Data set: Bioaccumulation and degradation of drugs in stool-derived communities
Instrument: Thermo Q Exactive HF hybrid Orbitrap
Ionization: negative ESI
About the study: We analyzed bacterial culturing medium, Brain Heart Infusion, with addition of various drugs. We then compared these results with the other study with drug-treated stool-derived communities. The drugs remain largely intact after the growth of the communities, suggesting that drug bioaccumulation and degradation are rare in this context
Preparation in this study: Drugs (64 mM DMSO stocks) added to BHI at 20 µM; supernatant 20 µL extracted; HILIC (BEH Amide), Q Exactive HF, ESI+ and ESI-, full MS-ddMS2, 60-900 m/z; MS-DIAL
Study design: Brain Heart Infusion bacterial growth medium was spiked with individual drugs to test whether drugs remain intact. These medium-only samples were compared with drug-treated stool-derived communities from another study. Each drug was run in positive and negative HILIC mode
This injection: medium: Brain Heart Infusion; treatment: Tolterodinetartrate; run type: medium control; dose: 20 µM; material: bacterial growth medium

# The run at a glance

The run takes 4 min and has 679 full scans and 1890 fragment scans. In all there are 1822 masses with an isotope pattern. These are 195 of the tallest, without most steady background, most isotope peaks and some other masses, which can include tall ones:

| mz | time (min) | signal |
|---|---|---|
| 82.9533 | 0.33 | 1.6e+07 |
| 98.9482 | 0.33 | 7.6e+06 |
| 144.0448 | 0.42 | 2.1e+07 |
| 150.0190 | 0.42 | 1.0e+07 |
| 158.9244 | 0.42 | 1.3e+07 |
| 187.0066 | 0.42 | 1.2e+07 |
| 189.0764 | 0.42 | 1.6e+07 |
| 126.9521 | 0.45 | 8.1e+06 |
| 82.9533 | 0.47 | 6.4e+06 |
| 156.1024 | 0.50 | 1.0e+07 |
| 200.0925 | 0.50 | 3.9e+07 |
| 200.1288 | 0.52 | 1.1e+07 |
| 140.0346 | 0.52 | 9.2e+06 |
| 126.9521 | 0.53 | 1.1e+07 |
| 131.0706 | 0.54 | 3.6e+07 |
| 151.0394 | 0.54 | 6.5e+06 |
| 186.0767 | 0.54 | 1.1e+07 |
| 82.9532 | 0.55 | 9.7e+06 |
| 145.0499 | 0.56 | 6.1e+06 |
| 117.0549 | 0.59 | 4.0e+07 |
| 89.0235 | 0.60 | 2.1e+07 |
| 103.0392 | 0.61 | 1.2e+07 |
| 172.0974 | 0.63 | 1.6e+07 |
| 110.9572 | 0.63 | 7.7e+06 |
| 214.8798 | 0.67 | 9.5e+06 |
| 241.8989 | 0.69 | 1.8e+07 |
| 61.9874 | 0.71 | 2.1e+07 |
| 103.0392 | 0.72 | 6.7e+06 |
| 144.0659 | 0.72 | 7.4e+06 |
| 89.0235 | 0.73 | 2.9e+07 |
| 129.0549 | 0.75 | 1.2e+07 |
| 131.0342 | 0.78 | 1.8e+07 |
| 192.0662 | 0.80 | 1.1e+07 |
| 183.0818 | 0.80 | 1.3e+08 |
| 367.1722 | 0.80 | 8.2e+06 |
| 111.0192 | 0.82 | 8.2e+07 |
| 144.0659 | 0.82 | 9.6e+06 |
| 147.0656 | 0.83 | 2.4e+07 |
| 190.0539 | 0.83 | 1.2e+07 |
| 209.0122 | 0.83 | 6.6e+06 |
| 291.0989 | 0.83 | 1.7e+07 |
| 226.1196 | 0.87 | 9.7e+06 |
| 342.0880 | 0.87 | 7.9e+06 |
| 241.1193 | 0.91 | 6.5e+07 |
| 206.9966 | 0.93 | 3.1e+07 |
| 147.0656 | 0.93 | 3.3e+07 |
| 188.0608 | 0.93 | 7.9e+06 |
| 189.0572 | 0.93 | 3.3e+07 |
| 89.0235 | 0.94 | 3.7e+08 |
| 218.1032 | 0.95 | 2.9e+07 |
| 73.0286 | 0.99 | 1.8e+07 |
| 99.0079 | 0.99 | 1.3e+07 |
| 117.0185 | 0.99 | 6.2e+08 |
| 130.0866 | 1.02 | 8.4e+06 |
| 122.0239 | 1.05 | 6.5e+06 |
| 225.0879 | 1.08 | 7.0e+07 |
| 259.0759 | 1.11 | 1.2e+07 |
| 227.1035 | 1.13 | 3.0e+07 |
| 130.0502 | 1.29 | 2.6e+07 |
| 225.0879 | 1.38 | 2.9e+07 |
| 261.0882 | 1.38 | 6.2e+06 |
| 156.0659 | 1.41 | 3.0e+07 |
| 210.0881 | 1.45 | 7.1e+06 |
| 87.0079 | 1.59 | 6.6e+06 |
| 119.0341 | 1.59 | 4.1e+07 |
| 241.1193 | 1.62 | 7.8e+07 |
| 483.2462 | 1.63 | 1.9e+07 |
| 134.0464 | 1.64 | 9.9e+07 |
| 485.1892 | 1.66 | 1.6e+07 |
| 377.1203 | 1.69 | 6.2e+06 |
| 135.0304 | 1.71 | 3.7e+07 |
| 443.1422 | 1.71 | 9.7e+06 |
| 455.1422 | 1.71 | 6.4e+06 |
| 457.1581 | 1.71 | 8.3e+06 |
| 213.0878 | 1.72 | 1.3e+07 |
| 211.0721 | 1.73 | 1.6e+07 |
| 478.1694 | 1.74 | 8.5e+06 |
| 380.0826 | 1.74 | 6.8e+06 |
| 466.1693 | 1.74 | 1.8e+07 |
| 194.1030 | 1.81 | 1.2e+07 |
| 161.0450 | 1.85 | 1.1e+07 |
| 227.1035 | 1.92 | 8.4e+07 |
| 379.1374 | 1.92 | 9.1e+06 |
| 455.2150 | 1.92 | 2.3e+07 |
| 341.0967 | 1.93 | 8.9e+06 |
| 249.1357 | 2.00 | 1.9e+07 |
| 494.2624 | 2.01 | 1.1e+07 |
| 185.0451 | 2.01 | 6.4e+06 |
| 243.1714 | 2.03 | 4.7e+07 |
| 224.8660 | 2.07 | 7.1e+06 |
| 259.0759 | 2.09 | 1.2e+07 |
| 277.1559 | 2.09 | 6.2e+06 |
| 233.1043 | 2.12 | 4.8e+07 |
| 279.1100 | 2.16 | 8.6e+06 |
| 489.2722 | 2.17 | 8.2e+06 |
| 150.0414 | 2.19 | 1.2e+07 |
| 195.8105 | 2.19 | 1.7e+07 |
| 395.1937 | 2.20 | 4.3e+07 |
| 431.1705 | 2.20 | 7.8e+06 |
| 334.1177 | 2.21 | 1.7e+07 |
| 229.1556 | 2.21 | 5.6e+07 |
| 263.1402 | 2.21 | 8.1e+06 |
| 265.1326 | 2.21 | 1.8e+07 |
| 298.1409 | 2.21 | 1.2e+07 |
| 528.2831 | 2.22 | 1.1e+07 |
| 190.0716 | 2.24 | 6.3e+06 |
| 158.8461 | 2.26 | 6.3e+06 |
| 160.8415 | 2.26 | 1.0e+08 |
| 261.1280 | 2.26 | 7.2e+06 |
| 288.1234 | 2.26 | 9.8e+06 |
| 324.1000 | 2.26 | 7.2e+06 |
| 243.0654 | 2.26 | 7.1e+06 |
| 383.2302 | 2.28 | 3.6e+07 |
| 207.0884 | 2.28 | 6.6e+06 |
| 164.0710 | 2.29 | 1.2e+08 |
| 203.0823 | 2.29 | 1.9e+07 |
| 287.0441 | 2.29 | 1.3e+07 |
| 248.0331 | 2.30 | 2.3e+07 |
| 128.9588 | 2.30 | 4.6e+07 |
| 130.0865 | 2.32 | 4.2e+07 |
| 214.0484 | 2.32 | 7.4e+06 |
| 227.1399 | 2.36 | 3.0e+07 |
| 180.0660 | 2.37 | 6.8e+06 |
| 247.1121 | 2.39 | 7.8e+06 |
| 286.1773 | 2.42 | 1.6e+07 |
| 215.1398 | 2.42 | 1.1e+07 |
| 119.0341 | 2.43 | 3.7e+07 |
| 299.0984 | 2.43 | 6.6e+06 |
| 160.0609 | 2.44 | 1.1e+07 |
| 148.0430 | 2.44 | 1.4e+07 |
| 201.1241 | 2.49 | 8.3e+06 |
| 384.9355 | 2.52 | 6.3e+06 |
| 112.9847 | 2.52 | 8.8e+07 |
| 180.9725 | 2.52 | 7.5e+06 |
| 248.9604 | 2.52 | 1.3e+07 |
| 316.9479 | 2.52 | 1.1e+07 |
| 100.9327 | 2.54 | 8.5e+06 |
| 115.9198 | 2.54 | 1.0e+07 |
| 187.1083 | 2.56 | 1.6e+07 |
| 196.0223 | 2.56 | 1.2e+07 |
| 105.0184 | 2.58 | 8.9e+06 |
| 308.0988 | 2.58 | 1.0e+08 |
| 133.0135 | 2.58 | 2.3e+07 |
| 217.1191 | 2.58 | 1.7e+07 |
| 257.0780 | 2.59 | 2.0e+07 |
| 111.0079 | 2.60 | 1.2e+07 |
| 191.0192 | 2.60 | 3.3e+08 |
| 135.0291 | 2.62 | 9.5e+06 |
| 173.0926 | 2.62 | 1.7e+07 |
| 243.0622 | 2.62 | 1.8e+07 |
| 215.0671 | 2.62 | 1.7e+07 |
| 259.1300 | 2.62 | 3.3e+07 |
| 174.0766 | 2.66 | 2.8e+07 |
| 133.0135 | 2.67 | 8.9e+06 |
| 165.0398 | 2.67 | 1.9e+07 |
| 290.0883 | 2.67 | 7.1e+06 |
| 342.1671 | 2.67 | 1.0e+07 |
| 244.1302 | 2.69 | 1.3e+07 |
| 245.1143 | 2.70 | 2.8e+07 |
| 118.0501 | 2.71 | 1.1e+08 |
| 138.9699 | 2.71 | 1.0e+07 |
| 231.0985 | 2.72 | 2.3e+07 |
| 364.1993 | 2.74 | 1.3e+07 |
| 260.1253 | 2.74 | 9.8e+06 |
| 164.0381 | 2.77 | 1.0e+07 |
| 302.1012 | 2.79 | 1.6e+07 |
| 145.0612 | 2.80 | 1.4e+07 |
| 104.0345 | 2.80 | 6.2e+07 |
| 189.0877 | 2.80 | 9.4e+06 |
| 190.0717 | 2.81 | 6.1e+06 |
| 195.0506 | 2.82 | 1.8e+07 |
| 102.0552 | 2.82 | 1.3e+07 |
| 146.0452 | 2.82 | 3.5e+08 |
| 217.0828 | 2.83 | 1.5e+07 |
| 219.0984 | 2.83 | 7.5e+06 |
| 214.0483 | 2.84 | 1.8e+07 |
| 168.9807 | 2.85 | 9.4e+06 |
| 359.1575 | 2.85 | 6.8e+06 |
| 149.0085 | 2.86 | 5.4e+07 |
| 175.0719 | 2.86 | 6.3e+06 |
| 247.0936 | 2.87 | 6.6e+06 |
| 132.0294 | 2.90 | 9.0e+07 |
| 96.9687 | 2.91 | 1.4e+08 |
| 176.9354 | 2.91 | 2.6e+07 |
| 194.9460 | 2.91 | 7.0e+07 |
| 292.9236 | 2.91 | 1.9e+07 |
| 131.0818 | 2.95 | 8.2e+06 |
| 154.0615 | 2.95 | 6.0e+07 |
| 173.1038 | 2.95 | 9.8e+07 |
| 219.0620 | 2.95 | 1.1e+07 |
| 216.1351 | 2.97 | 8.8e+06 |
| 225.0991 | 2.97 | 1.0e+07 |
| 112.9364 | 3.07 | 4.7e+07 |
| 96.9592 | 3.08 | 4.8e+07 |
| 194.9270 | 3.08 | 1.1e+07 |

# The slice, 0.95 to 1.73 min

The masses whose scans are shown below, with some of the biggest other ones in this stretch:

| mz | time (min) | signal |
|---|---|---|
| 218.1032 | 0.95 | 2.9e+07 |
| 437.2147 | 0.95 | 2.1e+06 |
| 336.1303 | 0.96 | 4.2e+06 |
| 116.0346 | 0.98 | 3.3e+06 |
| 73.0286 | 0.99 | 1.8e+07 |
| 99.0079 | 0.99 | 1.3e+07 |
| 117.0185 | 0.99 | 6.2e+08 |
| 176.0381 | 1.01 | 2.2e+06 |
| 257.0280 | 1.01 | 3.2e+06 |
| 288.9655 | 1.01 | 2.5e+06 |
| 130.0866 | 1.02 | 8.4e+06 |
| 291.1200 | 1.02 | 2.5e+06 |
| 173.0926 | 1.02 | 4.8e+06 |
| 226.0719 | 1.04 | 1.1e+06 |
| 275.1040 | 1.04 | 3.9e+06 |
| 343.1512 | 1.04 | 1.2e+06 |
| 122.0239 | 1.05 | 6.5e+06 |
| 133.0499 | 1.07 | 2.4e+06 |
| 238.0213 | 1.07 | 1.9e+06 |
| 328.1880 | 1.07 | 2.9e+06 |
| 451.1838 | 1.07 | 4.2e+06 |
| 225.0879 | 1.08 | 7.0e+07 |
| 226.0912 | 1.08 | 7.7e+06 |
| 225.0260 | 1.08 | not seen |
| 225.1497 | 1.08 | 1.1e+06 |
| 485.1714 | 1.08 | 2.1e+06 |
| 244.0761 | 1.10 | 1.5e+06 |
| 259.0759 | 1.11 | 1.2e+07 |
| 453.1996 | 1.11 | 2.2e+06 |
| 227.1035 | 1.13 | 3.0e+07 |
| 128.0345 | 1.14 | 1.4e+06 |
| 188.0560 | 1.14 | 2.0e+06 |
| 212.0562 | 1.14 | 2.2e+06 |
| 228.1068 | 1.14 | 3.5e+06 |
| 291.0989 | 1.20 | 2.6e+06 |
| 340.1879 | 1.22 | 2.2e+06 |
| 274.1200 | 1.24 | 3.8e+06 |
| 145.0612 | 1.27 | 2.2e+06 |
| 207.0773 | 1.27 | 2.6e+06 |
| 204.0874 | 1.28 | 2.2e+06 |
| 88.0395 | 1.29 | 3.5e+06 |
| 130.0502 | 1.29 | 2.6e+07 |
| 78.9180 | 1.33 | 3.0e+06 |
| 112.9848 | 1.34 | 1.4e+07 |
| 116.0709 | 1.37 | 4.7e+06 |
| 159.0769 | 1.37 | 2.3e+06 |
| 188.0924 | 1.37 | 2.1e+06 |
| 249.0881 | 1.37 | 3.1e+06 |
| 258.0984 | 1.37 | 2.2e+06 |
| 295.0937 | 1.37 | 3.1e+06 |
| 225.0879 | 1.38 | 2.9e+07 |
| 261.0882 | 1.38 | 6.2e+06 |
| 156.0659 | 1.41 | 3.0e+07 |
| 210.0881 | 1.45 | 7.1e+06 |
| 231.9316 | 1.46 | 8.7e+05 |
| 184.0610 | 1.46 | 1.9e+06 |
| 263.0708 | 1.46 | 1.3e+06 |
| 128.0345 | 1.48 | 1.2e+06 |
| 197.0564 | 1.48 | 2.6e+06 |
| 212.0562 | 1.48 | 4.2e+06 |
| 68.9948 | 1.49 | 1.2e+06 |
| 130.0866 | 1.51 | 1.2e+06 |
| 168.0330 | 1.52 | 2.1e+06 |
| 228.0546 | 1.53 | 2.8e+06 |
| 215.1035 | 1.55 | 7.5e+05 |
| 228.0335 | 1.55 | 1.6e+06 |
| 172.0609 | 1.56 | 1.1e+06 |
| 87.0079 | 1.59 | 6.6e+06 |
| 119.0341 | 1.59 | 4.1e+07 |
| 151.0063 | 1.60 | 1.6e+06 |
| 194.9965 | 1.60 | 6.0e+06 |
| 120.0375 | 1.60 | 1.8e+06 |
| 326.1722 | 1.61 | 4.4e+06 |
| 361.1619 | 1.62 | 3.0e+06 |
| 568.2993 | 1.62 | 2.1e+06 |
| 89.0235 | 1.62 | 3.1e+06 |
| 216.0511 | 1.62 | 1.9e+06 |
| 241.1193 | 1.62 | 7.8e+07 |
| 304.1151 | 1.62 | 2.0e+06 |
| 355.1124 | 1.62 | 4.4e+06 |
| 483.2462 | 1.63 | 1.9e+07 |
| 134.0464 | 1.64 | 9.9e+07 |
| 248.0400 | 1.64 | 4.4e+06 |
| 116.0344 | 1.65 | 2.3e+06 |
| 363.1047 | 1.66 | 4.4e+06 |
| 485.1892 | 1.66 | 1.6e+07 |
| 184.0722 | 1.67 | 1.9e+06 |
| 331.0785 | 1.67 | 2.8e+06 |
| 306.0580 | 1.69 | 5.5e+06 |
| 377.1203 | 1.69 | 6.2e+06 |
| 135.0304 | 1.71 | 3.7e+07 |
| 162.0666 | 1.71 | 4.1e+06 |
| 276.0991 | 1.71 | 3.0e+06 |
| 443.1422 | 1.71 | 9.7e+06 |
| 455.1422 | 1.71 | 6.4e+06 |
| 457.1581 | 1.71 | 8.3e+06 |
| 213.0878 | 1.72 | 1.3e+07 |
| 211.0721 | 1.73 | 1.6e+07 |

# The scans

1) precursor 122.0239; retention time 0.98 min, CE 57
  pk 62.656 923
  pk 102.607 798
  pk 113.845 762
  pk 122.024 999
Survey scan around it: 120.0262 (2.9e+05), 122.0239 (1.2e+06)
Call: Best ion formula, uncertain: C6H4NO2-. This scan alone may not settle the call. Some main peaks are unassigned, so the spectrum may be mixed.

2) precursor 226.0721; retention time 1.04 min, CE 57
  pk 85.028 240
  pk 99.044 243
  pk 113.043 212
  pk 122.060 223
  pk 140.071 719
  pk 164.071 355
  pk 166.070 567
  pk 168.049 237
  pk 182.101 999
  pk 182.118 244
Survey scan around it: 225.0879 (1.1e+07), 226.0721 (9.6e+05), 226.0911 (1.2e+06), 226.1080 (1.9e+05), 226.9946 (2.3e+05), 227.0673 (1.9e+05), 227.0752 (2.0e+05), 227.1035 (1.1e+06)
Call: The ion is C10H12NO5-. This ion alone may not settle the call. The spectrum may be mixed.

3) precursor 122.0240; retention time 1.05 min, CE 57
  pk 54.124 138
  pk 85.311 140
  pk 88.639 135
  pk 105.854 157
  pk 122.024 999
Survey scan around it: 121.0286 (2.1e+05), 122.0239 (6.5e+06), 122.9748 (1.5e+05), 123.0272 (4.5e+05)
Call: Best ion formula, uncertain: C6H4NO2-. This scan alone may not settle the call.

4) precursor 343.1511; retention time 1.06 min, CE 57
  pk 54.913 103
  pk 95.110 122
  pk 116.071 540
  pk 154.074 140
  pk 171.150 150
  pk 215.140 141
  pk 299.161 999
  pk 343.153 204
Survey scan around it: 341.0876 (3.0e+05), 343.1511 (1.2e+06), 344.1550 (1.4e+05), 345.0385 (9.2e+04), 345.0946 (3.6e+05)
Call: Best ion formula, uncertain: C15H23N2O7-.
Fragment ions: 343.153: C15H23N2O7- precursor; 299.161: C14H23N2O5-; 215.140: C10H19N2O3-; 171.150: C9H19N2O-; 116.071: C5H10NO2-

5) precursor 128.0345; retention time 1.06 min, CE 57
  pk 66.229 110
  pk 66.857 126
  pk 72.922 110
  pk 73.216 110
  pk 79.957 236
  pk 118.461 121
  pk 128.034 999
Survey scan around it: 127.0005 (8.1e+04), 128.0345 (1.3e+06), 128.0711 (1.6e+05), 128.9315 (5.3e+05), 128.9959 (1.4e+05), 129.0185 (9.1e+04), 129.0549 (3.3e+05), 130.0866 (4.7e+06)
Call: Best ion formula, uncertain: C5H6NO3-. This scan alone may not settle the call.

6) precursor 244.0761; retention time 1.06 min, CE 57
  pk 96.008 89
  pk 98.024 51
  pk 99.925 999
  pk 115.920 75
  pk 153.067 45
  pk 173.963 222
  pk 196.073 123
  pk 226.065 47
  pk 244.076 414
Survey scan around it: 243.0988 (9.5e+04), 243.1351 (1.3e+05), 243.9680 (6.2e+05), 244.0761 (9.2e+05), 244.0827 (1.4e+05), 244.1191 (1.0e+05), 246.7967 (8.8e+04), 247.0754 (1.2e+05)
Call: Ion C9H14N3O3S-, likely [M-H]- of C9H15N3O3S; structure open. Some main peaks are unassigned, so the spectrum may be mixed.

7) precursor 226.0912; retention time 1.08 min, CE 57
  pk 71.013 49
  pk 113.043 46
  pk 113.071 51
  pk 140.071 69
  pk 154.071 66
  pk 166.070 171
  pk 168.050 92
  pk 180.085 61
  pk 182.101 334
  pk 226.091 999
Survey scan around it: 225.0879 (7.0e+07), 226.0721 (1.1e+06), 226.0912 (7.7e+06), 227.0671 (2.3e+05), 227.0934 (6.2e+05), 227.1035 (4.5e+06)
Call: Best ion formula, uncertain: C7H16NO7-. This scan alone may not settle the call.
Fragment ions: 226.091: C7H16NO7- precursor; 182.101: C6H16NO5-; 180.085: C6H14NO5-; 168.050: C4H10NO6-; 166.070: C5H12NO5-; 154.071: C4H12NO5-; 71.013: C3H3O2-

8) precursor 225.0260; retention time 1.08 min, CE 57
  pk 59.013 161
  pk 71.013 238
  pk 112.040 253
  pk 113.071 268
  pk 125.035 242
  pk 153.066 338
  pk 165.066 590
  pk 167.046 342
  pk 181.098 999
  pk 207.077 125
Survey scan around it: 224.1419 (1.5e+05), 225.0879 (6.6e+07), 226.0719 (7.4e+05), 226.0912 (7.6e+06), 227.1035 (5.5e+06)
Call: Unassigned.

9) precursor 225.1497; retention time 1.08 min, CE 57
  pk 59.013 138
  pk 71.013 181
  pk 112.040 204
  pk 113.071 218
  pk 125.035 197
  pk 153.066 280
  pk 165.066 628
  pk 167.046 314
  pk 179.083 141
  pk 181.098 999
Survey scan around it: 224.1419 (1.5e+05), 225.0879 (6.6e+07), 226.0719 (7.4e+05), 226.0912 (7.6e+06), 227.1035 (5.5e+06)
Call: No annotation. The spectrum may be mixed.

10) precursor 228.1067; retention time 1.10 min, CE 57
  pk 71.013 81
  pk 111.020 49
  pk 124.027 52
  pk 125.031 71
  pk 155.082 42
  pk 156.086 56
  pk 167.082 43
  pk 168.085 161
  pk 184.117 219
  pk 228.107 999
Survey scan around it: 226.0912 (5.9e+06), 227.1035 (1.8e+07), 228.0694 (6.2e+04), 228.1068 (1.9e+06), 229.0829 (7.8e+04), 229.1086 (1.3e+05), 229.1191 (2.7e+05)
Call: Best ion formula, uncertain: C10H15N2O4-. The selected precursor is its M+1 isotope peak.

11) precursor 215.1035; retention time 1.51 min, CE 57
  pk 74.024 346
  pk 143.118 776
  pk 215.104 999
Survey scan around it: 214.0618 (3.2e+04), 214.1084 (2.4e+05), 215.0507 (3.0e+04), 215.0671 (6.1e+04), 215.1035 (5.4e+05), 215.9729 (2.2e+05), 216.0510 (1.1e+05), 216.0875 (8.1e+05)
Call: Ion C9H15N2O4-, likely [M-H]- of C9H16N2O4; structure open.
Fragment ions: 215.104: C9H15N2O4- precursor; 143.118: C7H15N2O-; 74.024: C2H4NO2-

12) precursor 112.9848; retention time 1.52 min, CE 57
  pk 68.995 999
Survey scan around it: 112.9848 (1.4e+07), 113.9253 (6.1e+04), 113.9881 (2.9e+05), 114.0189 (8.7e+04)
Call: Likely Trifluoroacetic acid, O=C(O)C(F)(F)F (C2HF3O2, [M-H]-). This scan alone may not settle the call.
Chance of each structure for C2HF3O2 [M-H]-: 77% Trifluoroacetic acid, O=C(O)C(F)(F)F; 23% not listed
Fragment ions: 68.995: CF3-

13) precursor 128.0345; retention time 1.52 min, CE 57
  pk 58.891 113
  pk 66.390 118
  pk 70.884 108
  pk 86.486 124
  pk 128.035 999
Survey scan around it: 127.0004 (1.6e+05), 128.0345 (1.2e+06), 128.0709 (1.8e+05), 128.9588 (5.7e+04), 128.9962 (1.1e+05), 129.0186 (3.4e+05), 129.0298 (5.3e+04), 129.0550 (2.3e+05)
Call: Best ion formula, uncertain: C5H6NO3-. This scan alone may not settle the call.

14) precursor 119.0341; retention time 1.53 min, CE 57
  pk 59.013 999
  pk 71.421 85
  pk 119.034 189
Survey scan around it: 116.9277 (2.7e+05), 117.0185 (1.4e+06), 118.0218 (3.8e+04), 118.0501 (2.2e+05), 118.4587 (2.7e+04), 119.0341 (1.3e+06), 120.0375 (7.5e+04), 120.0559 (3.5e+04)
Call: The ion is C4H7O4-. This scan alone may not settle the call.
Fragment ions: 119.034: C4H7O4- precursor; 59.013: C2H3O2-

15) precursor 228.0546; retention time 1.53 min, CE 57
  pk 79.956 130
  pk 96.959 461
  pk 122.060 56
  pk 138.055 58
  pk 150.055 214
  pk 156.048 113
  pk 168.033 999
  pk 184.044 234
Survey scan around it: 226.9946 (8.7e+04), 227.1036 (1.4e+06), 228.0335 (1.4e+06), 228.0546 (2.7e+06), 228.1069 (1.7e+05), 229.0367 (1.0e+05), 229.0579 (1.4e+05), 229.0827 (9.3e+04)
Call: Ion C6H14NO6S-, likely [M+CH3COO]- of C4H11NO4S; structure open. Class: Organic sulfuric acids and derivatives.
Chance of each structure for C4H11NO4S [M+CH3COO]-: 10% [2-(dimethylamino)ethoxy]sulfonic acid, CN(C)CCOS(=O)(=O)O; 4% (2-amino-2-methylpropyl) hydrogen sulfate, CC(C)(N)COS(=O)(=O)O; 3% 2-(ethylamino)ethyl hydrogen sulfate, CCNCCOS(=O)(=O)O; 83% not listed
Fragment ions: 168.033: C4H10NO4S-; 96.959: HO4S-

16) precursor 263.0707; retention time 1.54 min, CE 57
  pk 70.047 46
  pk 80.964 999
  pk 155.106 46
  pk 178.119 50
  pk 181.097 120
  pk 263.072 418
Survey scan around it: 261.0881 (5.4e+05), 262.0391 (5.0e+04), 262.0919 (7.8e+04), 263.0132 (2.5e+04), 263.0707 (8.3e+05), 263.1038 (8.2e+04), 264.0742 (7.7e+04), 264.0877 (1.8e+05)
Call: Ion C9H15N2O5S-, likely [M-H]- of C9H16N2O5S; structure open. This scan alone may not settle the call.
Fragment ions: 263.072: C9H15N2O5S- precursor; 181.097: C9H13N2O2-; 80.964: HO3S-

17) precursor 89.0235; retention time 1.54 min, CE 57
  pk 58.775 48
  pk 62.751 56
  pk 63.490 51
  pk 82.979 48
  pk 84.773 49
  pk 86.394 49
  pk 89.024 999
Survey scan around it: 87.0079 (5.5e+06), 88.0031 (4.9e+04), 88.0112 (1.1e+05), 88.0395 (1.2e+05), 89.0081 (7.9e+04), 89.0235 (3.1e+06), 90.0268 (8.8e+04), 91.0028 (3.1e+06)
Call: The ion is C3H5O3-. This scan alone may not settle the call.

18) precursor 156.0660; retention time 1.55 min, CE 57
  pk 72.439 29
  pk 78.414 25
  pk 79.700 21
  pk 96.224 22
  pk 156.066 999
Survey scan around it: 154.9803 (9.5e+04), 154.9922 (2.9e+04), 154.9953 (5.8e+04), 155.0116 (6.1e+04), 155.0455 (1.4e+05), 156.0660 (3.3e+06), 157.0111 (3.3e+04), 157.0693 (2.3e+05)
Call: Best ion formula, uncertain: C7H10NO3-. This scan alone may not settle the call.

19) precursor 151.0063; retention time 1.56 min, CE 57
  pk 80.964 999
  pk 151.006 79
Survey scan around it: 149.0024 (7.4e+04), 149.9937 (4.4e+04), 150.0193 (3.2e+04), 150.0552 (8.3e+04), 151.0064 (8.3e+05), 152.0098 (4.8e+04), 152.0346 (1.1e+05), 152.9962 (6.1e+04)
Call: Ion C4H7O4S-, likely [M-H]- of C4H8O4S; structure open.
Chance of each structure for C4H8O4S [M-H]-: 8% 3-oxobutane-1-sulfonic acid, CC(=O)CCS(=O)(=O)O; 3% 1-hydroxybut-2-ene-1-sulfonic acid, CC=CC(O)S(=O)(=O)O; 3% 1-hydroxy-2-methylprop-2-ene-1-sulfonic acid, C=C(C)C(O)S(=O)(=O)O; 86% not listed
Fragment ions: 151.006: C4H7O4S- precursor; 80.964: HO3S-

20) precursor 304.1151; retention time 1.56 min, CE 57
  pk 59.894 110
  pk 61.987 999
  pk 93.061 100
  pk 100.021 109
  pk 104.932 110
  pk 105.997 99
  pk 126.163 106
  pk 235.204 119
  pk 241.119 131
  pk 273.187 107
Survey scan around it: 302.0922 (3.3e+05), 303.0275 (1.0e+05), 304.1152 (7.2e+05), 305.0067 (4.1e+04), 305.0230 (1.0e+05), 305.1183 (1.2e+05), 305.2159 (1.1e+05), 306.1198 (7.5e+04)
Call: Best ion formula, uncertain: C11H18N3O7-. This scan alone may not settle the call.

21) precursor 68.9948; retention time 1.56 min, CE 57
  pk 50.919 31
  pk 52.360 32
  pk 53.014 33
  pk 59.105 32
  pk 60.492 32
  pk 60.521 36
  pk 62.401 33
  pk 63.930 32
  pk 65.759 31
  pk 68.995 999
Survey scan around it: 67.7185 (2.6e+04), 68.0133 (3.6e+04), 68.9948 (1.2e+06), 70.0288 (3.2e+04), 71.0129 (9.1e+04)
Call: Reads as inorganic or metal-containing ion.

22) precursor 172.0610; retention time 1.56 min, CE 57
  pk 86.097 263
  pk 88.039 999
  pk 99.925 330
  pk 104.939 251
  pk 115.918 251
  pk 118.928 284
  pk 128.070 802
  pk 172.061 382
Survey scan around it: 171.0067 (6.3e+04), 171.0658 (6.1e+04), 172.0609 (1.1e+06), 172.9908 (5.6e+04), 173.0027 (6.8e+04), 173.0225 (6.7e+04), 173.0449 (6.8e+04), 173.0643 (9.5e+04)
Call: Ion C7H10NO4-, likely [M-H]- of C7H11NO4; structure open. This scan alone may not settle the call.
Chance of each structure for C7H11NO4 [M-H]-: 16% 2-(2-oxobutanoylamino)propanoic acid, CCC(=O)C(=O)NC(C)C(=O)O; 84% not listed
Fragment ions: 172.061: C7H10NO4- precursor; 128.070: C6H10NO2-; 88.039: C3H6NO2-

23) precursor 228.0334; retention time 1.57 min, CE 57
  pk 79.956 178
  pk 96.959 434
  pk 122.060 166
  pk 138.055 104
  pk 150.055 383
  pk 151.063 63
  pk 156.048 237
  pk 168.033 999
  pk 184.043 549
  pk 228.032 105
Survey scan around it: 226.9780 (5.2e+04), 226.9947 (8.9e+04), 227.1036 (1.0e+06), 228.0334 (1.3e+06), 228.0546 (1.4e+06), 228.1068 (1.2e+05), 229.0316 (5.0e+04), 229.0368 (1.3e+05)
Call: Ion C9H10NO4S-, likely [M-H]- of C9H11NO4S; structure open. The spectrum may be mixed.
Fragment ions: 228.032: C9H10NO4S- precursor; 184.043: C8H10NO2S-; 156.048: C7H10NOS-; 150.055: C8H8NO2-; 138.055: C7H8NO2-; 122.060: C7H8NO-; 96.959: HO4S-

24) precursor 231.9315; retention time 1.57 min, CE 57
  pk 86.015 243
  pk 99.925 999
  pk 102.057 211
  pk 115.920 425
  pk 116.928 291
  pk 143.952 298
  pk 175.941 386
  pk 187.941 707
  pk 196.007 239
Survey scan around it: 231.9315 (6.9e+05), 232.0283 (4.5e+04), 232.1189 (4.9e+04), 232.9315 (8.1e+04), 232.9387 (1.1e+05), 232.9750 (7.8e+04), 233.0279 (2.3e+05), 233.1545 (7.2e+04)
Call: Reads as inorganic or metal-containing ion.

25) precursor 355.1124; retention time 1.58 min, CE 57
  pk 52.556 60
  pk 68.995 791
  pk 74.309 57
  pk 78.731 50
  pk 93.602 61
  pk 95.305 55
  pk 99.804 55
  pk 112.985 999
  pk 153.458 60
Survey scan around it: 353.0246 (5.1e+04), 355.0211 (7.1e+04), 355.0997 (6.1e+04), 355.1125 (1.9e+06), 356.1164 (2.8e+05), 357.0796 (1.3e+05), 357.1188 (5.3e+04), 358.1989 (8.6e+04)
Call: Ion C13H18F3N2O6-, likely [M+CF3COO]- of C11H18N2O4; structure open. This ion alone may not settle the call.
Fragment ions: 112.985: C2F3O2-; 68.995: CF3-

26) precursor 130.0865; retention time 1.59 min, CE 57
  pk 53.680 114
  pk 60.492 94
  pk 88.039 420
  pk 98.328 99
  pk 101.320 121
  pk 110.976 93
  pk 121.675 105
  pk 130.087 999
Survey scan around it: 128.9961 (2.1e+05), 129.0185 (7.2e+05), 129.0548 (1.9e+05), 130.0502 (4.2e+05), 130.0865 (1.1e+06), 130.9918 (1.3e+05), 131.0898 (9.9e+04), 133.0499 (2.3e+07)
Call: The ion is C6H12NO2-. This scan alone may not settle the call.

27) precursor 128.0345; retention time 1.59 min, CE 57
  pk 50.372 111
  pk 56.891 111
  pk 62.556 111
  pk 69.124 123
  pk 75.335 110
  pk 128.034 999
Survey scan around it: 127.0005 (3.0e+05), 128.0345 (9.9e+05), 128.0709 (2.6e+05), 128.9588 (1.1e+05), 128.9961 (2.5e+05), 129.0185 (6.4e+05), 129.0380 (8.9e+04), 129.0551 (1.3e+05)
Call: Best ion formula, uncertain: C5H6NO3-. This scan alone may not settle the call.

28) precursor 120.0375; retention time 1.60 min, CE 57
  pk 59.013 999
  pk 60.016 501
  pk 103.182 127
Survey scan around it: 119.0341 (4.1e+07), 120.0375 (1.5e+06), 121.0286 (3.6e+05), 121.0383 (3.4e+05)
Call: The ion is C4H7O4-. The selected precursor is its M+1 isotope peak.

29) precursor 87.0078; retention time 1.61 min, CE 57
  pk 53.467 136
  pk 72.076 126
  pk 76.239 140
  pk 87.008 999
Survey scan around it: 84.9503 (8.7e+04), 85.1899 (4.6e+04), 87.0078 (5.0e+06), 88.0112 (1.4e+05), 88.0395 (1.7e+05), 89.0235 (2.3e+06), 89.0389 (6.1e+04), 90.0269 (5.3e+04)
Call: The ion is C3H3O3-. Possibly formed in the source.

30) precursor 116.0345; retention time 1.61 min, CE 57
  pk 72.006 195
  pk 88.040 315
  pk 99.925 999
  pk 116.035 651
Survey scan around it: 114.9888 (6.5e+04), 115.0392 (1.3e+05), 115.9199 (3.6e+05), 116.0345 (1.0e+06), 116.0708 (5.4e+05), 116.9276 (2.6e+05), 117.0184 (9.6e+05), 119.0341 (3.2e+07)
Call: The ion is C4H6NO3-. This scan alone may not settle the call.

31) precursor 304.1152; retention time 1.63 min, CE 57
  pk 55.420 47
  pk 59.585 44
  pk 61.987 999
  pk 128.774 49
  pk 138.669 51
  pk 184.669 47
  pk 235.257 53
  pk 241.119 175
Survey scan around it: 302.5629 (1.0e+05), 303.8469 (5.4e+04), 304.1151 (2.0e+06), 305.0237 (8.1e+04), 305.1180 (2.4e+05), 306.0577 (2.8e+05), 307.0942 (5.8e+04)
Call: Comes out with scan 25, and together they fit one molecule, C11H18N2O4, as [M+CF3COO]- there and [M+NO3]- here. That would make the ion C11H18N3O7-.

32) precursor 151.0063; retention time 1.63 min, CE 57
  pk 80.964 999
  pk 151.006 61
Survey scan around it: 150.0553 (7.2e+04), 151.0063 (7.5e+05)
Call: Ion C4H7O4S-, likely [M-H]- of C4H8O4S; structure open. This scan alone may not settle the call.
Chance of each structure for C4H8O4S [M-H]-: 7% 3-oxobutane-1-sulfonic acid, CC(=O)CCS(=O)(=O)O; 5% 1-hydroxy-2-methylprop-2-ene-1-sulfonic acid, C=C(C)C(O)S(=O)(=O)O; 3% 1-hydroxybut-2-ene-1-sulfonic acid, CC=CC(O)S(=O)(=O)O; 85% not listed
Fragment ions: 151.006: C4H7O4S- precursor; 80.964: HO3S-

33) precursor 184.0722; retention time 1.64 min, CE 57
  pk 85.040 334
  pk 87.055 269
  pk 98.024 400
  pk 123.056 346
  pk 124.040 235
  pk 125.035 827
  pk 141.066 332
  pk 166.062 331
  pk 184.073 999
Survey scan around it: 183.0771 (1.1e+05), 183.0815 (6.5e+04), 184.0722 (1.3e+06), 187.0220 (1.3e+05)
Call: Tentatively 2-(5-methyl-3,6-dioxopiperazin-2-yl)acetamide, CC1NC(=O)C(CC(N)=O)NC1=O or a related isomer (C7H11N3O3, [M-H]-).
Fragment ions: 184.073: C7H10N3O3- precursor; 166.062: C7H8N3O2-; 141.066: C6H9N2O2-; 125.035: C5H5N2O2-; 124.040: C6H6NO2-; 123.056: C6H7N2O-; 98.024: C4H4NO2-; 87.055: C3H7N2O-; 85.040: C3H5N2O-

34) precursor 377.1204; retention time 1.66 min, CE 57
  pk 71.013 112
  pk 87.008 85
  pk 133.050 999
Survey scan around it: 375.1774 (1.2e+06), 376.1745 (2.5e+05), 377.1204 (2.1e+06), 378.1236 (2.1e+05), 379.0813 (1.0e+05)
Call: No annotation.

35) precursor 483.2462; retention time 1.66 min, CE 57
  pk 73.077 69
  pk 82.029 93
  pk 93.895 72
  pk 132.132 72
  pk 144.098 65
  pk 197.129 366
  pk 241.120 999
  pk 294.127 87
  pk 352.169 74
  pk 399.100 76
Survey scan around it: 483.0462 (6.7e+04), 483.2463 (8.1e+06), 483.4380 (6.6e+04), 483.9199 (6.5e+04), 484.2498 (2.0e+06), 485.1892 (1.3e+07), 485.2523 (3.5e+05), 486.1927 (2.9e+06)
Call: Appears at about the same time as scan 25, and together they fit one molecule, C11H18N2O4, as [M+CF3COO]- there and [2M-H]- here. That would make the ion C22H35N4O8-.
Fragment ions: 352.169: C13H26N3O8-; 294.127: C10H20N3O7-; 197.129: C10H17N2O2-; 82.029: C4H4NO-; 73.077: C3H9N2-

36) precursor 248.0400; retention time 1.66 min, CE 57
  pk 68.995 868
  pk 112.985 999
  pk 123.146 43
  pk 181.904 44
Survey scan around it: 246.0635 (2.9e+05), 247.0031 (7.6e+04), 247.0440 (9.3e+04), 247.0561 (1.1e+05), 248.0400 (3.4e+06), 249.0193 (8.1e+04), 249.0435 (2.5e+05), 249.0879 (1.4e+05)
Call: Likely Adenine, Nc1nc[nH]c2ncnc1-2 (C5H5N5, [M+CF3COO]-). This ion alone may not settle the call.
Fragment ions: 112.985: C2F3O2-; 68.995: CF3-

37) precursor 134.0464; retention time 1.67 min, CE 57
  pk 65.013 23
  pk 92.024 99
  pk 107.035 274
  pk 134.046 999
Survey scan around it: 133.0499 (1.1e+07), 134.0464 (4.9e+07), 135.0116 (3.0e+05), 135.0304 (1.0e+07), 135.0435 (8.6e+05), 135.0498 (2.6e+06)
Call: Comes out with scan 36, and together they fit one molecule, C5H5N5, as [M+CF3COO]- there and [M-H]- here. [M-H]- of C5H5N5; best candidate, uncertain: Adenine, Nc1nc[nH]c2ncnc1-2. This scan alone may not settle the call.
Chance of each structure for C5H5N5 [M-H]-: 61% Adenine, Nc1nc[nH]c2ncnc1-2; 39% not listed
Fragment ions: 134.046: C5H4N5- precursor; 107.035: C4H3N4-; 92.024: C4H2N3-; 65.013: C3HN2-

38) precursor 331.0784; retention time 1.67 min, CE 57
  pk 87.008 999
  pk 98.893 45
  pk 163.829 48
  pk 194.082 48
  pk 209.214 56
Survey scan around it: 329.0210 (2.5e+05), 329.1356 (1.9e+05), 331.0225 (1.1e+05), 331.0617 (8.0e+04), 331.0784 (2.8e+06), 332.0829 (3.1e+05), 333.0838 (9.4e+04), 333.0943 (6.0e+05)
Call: Tentative formulas, best first: C12H15N2O9- 0.35.

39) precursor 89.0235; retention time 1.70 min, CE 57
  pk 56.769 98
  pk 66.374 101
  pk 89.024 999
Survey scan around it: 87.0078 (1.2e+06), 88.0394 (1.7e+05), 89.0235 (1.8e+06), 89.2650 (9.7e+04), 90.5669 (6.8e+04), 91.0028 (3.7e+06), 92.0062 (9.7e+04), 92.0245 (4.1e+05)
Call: The ion is C3H5O3-. This scan alone may not settle the call.

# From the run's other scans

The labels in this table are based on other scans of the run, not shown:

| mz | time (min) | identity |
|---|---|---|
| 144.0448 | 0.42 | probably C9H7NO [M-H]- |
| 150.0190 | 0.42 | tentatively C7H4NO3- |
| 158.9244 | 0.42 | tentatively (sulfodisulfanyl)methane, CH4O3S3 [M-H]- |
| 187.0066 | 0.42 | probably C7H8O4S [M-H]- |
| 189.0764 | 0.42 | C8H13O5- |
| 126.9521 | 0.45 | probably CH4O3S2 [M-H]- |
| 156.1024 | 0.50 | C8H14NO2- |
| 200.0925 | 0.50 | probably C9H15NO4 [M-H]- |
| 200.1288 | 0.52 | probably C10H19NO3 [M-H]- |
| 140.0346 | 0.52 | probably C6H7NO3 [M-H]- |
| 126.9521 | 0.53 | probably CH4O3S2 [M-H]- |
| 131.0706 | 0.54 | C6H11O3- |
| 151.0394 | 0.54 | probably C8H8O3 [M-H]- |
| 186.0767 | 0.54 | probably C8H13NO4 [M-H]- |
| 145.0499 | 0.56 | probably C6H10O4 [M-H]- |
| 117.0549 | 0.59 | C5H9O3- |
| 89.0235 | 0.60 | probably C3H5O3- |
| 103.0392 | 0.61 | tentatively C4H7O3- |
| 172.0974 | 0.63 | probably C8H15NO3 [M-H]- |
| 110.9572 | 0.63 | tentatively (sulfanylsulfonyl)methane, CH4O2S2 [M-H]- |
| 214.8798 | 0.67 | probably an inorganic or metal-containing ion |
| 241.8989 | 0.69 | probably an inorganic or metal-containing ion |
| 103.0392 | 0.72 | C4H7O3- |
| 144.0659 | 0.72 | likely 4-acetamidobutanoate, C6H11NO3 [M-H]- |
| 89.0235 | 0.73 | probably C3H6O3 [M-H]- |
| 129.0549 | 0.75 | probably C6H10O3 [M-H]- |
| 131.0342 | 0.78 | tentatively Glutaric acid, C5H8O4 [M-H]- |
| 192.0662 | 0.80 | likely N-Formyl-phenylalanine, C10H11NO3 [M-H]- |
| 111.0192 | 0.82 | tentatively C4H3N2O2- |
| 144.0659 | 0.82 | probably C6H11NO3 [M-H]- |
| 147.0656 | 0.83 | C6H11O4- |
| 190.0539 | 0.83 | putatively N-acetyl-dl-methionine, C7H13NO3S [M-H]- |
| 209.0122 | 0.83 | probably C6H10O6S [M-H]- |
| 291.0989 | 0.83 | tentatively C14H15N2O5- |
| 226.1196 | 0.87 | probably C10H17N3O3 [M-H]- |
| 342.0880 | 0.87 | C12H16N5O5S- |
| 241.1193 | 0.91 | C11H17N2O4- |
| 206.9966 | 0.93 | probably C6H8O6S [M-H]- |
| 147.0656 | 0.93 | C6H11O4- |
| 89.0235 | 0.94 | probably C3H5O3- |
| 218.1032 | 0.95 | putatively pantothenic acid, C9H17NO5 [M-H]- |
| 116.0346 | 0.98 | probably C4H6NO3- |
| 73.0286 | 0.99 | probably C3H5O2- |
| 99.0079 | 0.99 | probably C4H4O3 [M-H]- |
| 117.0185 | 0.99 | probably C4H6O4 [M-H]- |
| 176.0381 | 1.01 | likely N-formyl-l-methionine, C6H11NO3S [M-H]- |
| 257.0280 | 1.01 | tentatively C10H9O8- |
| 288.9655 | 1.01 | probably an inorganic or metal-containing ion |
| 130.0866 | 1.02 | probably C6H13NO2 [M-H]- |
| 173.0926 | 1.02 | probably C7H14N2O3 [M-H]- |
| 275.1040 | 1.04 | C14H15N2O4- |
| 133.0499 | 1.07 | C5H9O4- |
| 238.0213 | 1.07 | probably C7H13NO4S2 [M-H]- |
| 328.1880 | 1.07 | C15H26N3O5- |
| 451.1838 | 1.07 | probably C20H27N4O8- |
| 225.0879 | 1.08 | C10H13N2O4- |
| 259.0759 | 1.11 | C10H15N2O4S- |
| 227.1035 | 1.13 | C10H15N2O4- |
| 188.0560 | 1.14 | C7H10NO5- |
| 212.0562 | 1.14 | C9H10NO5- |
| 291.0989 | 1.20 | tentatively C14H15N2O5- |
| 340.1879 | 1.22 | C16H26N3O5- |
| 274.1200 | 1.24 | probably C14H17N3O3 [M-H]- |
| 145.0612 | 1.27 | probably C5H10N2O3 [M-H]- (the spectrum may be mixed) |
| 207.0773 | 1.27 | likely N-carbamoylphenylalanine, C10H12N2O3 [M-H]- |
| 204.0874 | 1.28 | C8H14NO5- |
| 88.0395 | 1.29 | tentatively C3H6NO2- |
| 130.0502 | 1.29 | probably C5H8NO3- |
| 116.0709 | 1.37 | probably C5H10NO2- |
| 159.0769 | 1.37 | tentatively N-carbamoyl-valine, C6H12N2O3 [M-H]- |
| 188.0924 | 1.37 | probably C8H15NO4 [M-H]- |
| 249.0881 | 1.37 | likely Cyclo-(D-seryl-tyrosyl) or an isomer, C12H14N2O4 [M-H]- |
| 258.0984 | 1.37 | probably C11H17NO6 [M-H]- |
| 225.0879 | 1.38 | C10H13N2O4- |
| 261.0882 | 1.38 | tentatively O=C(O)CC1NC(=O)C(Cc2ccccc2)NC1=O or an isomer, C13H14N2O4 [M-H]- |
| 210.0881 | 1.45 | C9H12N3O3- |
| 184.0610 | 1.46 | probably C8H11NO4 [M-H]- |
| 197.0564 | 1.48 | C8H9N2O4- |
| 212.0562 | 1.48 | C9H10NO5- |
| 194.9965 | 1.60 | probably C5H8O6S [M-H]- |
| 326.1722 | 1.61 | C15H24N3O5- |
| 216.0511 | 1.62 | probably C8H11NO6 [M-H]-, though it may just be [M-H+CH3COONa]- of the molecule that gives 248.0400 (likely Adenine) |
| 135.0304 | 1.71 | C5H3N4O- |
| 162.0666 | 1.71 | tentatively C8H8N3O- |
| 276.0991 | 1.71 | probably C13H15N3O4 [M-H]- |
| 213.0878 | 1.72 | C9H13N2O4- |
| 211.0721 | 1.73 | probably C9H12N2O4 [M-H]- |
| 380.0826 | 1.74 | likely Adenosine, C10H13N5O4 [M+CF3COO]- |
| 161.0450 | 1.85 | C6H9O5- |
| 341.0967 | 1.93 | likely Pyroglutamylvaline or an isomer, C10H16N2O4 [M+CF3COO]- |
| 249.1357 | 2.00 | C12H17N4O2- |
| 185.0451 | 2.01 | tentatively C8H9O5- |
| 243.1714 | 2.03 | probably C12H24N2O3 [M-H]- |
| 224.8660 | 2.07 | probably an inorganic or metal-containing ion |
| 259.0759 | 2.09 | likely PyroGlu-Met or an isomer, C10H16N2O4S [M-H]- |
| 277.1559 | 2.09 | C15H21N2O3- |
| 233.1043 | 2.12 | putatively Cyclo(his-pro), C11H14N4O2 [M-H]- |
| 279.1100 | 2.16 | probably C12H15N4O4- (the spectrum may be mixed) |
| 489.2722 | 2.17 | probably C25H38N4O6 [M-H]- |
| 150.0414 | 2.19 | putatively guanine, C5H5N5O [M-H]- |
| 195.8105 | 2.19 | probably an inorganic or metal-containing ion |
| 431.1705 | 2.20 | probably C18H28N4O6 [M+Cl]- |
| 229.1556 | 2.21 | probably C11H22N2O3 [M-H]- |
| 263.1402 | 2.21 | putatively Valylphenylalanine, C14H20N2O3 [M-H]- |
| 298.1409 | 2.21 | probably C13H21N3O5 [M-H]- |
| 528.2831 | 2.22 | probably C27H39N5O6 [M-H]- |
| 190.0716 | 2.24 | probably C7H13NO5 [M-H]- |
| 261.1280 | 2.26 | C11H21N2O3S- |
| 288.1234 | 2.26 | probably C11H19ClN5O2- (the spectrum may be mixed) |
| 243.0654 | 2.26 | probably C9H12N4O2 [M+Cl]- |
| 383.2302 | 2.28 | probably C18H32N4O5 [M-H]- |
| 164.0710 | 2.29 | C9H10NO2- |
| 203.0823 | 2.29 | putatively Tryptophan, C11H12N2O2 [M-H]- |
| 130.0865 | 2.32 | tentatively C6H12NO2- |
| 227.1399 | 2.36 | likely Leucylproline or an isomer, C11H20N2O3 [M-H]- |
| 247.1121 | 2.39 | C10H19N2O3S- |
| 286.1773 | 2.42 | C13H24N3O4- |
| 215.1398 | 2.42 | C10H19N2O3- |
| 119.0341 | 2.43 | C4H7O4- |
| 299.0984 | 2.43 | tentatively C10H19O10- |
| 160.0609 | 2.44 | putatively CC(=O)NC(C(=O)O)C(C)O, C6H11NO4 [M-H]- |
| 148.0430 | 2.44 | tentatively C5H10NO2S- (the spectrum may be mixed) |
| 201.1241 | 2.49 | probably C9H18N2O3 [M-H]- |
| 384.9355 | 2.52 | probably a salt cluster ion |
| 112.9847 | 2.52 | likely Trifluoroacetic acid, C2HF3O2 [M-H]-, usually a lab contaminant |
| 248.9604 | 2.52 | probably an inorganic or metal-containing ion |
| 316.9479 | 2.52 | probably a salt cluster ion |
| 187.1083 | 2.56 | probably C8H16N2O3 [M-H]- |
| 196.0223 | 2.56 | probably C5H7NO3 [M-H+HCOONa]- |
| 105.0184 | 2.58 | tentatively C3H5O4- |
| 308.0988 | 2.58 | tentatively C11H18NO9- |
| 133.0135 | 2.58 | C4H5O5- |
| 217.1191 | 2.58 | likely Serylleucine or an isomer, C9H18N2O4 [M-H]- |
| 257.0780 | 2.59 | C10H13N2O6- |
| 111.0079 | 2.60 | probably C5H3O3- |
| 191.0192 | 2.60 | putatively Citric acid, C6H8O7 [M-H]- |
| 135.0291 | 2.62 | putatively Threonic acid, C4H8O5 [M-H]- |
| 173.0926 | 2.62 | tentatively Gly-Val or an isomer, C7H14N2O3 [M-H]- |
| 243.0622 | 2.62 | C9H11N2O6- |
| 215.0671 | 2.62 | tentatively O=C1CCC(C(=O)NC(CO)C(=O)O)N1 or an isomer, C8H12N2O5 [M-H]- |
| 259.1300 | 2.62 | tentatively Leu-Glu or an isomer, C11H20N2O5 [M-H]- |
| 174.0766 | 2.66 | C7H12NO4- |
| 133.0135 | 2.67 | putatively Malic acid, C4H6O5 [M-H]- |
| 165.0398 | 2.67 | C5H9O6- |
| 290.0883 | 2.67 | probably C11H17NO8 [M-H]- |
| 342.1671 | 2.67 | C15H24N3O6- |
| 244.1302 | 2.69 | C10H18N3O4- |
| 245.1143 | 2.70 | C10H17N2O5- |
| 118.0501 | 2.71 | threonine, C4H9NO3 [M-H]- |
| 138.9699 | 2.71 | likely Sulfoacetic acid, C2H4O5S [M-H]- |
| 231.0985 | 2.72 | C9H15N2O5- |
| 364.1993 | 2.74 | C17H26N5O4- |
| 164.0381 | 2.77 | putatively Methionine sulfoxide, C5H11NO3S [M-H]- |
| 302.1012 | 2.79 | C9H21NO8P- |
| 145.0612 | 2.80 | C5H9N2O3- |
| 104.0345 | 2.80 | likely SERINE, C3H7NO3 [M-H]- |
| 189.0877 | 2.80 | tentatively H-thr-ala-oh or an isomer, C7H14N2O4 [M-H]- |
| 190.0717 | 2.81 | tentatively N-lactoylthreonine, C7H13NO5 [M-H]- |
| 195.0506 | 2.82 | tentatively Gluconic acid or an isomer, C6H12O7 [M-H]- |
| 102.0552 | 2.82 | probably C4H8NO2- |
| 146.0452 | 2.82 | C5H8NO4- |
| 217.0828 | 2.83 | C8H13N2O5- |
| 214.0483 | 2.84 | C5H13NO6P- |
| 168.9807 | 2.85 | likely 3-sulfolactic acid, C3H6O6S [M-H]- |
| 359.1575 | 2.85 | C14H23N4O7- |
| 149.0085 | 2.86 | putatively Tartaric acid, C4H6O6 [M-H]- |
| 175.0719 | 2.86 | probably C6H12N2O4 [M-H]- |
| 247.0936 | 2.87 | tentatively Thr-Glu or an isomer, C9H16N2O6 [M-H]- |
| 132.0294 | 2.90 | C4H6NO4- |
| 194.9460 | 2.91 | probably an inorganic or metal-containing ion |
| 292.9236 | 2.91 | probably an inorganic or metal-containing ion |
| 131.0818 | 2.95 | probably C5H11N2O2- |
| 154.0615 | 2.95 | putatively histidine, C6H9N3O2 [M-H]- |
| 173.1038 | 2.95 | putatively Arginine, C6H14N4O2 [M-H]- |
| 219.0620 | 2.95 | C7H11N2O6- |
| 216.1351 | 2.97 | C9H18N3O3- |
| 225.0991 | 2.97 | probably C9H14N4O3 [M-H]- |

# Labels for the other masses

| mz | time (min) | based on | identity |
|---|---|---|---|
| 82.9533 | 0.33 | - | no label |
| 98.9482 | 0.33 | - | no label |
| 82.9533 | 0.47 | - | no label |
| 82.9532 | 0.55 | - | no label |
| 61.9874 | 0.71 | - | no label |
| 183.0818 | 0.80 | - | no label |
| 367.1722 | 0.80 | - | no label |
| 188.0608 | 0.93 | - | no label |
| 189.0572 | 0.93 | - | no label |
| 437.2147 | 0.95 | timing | probably [2M-H]- of the molecule that gives 218.1032 (putatively pantothenic acid) |
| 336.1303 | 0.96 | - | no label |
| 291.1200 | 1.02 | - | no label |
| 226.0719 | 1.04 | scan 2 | probably C10H12NO5- (the spectrum may be mixed) |
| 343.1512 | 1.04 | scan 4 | tentatively C15H23N2O7- |
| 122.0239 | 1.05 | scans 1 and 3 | tentatively C6H4NO2- (the spectrum may be mixed) |
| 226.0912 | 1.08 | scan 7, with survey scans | probably an isotope peak of 225.0879, and not the ion that its scan alone suggests |
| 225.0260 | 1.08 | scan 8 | no label |
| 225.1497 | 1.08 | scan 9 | no label |
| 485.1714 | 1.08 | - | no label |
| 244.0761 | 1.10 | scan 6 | probably C9H15N3O3S [M-H]- (the spectrum may be mixed) |
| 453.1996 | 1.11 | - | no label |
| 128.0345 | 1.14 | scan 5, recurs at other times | tentatively C5H6NO3- (perhaps background, or a peak's tail) |
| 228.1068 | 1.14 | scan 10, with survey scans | probably an isotope peak of 227.1035 |
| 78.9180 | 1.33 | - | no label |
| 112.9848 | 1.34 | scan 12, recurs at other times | likely Trifluoroacetic acid, C2HF3O2 [M-H]-, usually a lab contaminant (perhaps background, or a peak's tail) |
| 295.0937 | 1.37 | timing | probably [M+HCOO]- of the molecule that gives 249.0881 (likely Cyclo-(D-seryl-tyrosyl) or an isomer) |
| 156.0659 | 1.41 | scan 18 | tentatively C7H10NO3- |
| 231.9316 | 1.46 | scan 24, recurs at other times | probably an inorganic or metal-containing ion (perhaps background, or a peak's tail) |
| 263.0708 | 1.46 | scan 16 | probably C9H16N2O5S [M-H]- |
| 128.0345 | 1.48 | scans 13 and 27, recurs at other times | tentatively C5H6NO3- (perhaps background, or a peak's tail) |
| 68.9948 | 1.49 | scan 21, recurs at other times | probably an inorganic or metal-containing ion (perhaps background, or a peak's tail) |
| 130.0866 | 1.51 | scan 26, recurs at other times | probably C6H12NO2- (perhaps background, or a peak's tail) |
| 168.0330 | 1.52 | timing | probably [M-H]- of the molecule that gives 228.0546 (C4H11NO4S) |
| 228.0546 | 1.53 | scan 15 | probably C4H11NO4S [M+CH3COO]- |
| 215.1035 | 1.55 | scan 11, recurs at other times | probably C9H16N2O4 [M-H]- (perhaps background, or a peak's tail) |
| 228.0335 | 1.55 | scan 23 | probably C9H11NO4S [M-H]- (the spectrum may be mixed) |
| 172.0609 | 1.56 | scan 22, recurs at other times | probably C7H11NO4 [M-H]- (perhaps background, or a peak's tail) |
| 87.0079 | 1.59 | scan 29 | probably C3H3O3- |
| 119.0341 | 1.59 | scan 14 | probably C4H7O4- |
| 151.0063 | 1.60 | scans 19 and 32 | probably C4H8O4S [M-H]- |
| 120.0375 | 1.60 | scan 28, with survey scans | probably an isotope peak of 119.0341 |
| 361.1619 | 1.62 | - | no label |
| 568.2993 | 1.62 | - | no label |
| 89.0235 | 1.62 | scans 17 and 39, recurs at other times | probably C3H5O3- (perhaps background, or a peak's tail) |
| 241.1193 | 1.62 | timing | probably [M-H]- of the molecule that gives 355.1124 (C11H18N2O4) |
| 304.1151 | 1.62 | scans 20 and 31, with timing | probably [M+NO3]- of the molecule that gives 355.1124 (C11H18N2O4) |
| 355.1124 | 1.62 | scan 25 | probably C11H18N2O4 [M+CF3COO]- |
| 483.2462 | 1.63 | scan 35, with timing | probably [2M-H]- of the molecule that gives 355.1124 (C11H18N2O4) |
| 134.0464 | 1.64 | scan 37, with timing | probably [M-H]- of the molecule that gives 248.0400 (likely Adenine) |
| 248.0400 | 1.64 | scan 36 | likely Adenine, C5H5N5 [M+CF3COO]- |
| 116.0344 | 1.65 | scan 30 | probably C4H6NO3- |
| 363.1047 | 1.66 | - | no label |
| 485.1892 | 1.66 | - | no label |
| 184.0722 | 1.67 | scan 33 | tentatively 2-(5-methyl-3,6-dioxopiperazin-2-yl)acetamide or an isomer, C7H11N3O3 [M-H]- |
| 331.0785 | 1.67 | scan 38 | no label |
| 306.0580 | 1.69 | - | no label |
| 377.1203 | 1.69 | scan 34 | no label |
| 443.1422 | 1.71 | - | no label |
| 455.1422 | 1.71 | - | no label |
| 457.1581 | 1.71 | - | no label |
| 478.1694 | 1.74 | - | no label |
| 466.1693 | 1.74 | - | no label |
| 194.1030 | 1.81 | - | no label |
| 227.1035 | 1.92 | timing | probably [M-H]- of the molecule that gives 341.0967 (likely Pyroglutamylvaline or an isomer) |
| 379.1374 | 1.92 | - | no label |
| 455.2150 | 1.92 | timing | probably [2M-H]- of the molecule that gives 341.0967 (likely Pyroglutamylvaline or an isomer) |
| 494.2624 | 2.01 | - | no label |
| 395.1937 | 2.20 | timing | probably [M-H]- of the molecule that gives 431.1705 (C18H28N4O6) |
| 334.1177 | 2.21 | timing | probably [M+Cl]- of the molecule that gives 298.1409 (C13H21N3O5) |
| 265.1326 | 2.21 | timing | probably [M+Cl]- of the molecule that gives 229.1556 (C11H22N2O3) |
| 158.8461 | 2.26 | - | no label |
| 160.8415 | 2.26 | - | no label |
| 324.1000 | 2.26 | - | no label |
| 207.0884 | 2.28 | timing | probably [M-H]- of the molecule that gives 243.0654 (C9H12N4O2) |
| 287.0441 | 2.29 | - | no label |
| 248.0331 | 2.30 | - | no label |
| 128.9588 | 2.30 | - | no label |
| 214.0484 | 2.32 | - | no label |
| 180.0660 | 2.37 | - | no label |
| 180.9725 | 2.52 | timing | probably [M-H+HCOONa]- of the molecule that gives 112.9847 (likely Trifluoroacetic acid), usually a lab contaminant |
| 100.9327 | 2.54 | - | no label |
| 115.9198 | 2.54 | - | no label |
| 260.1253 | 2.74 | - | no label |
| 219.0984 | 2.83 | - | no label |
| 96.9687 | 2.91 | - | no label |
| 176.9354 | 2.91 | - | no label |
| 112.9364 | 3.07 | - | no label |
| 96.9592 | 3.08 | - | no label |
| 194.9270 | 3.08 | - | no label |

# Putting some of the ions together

- At 0.95 min, 2 masses probably come from one molecule, putatively pantothenic acid (C9H17NO5): 218.1032 [M-H]- and 437.2147 [2M-H]-.
- At 1.37 min, 2 masses probably come from one molecule, likely Cyclo-(D-seryl-tyrosyl) or an isomer (C12H14N2O4): 249.0881 [M-H]- and 295.0937 [M+HCOO]-.
- At 1.53 min, 2 masses probably come from one molecule, C4H11NO4S: 228.0546 [M+CH3COO]- and 168.0330 [M-H]-.
- At 1.62 min, 4 masses probably come from one molecule, C11H18N2O4: 355.1124 [M+CF3COO]-, 241.1193 [M-H]-, 304.1151 [M+NO3]- and 483.2462 [2M-H]-.
- At 1.64 min, 2 masses probably come from one molecule, likely Adenine (C5H5N5): 248.0400 [M+CF3COO]- and 134.0464 [M-H]-.
- At 1.93 min, 3 masses probably come from one molecule, likely Pyroglutamylvaline or an isomer (C10H16N2O4): 341.0967 [M+CF3COO]-, 227.1035 [M-H]- and 455.2150 [2M-H]-.
- At 2.20 min, 2 masses probably come from one molecule, C18H28N4O6: 431.1705 [M+Cl]- and 395.1937 [M-H]-.
- At 2.21 min, 2 masses probably come from one molecule, C11H22N2O3: 229.1556 [M-H]- and 265.1326 [M+Cl]-.
- At 2.21 min, 2 masses probably come from one molecule, C13H21N3O5: 298.1409 [M-H]- and 334.1177 [M+Cl]-.
- At 2.26 min, 2 masses probably come from one molecule, C9H12N4O2: 243.0654 [M+Cl]- and 207.0884 [M-H]-.
- At 2.52 min, 2 masses probably come from one molecule, likely Trifluoroacetic acid (C2HF3O2), usually a lab contaminant: 112.9847 [M-H]- and 180.9725 [M-H+HCOONa]-.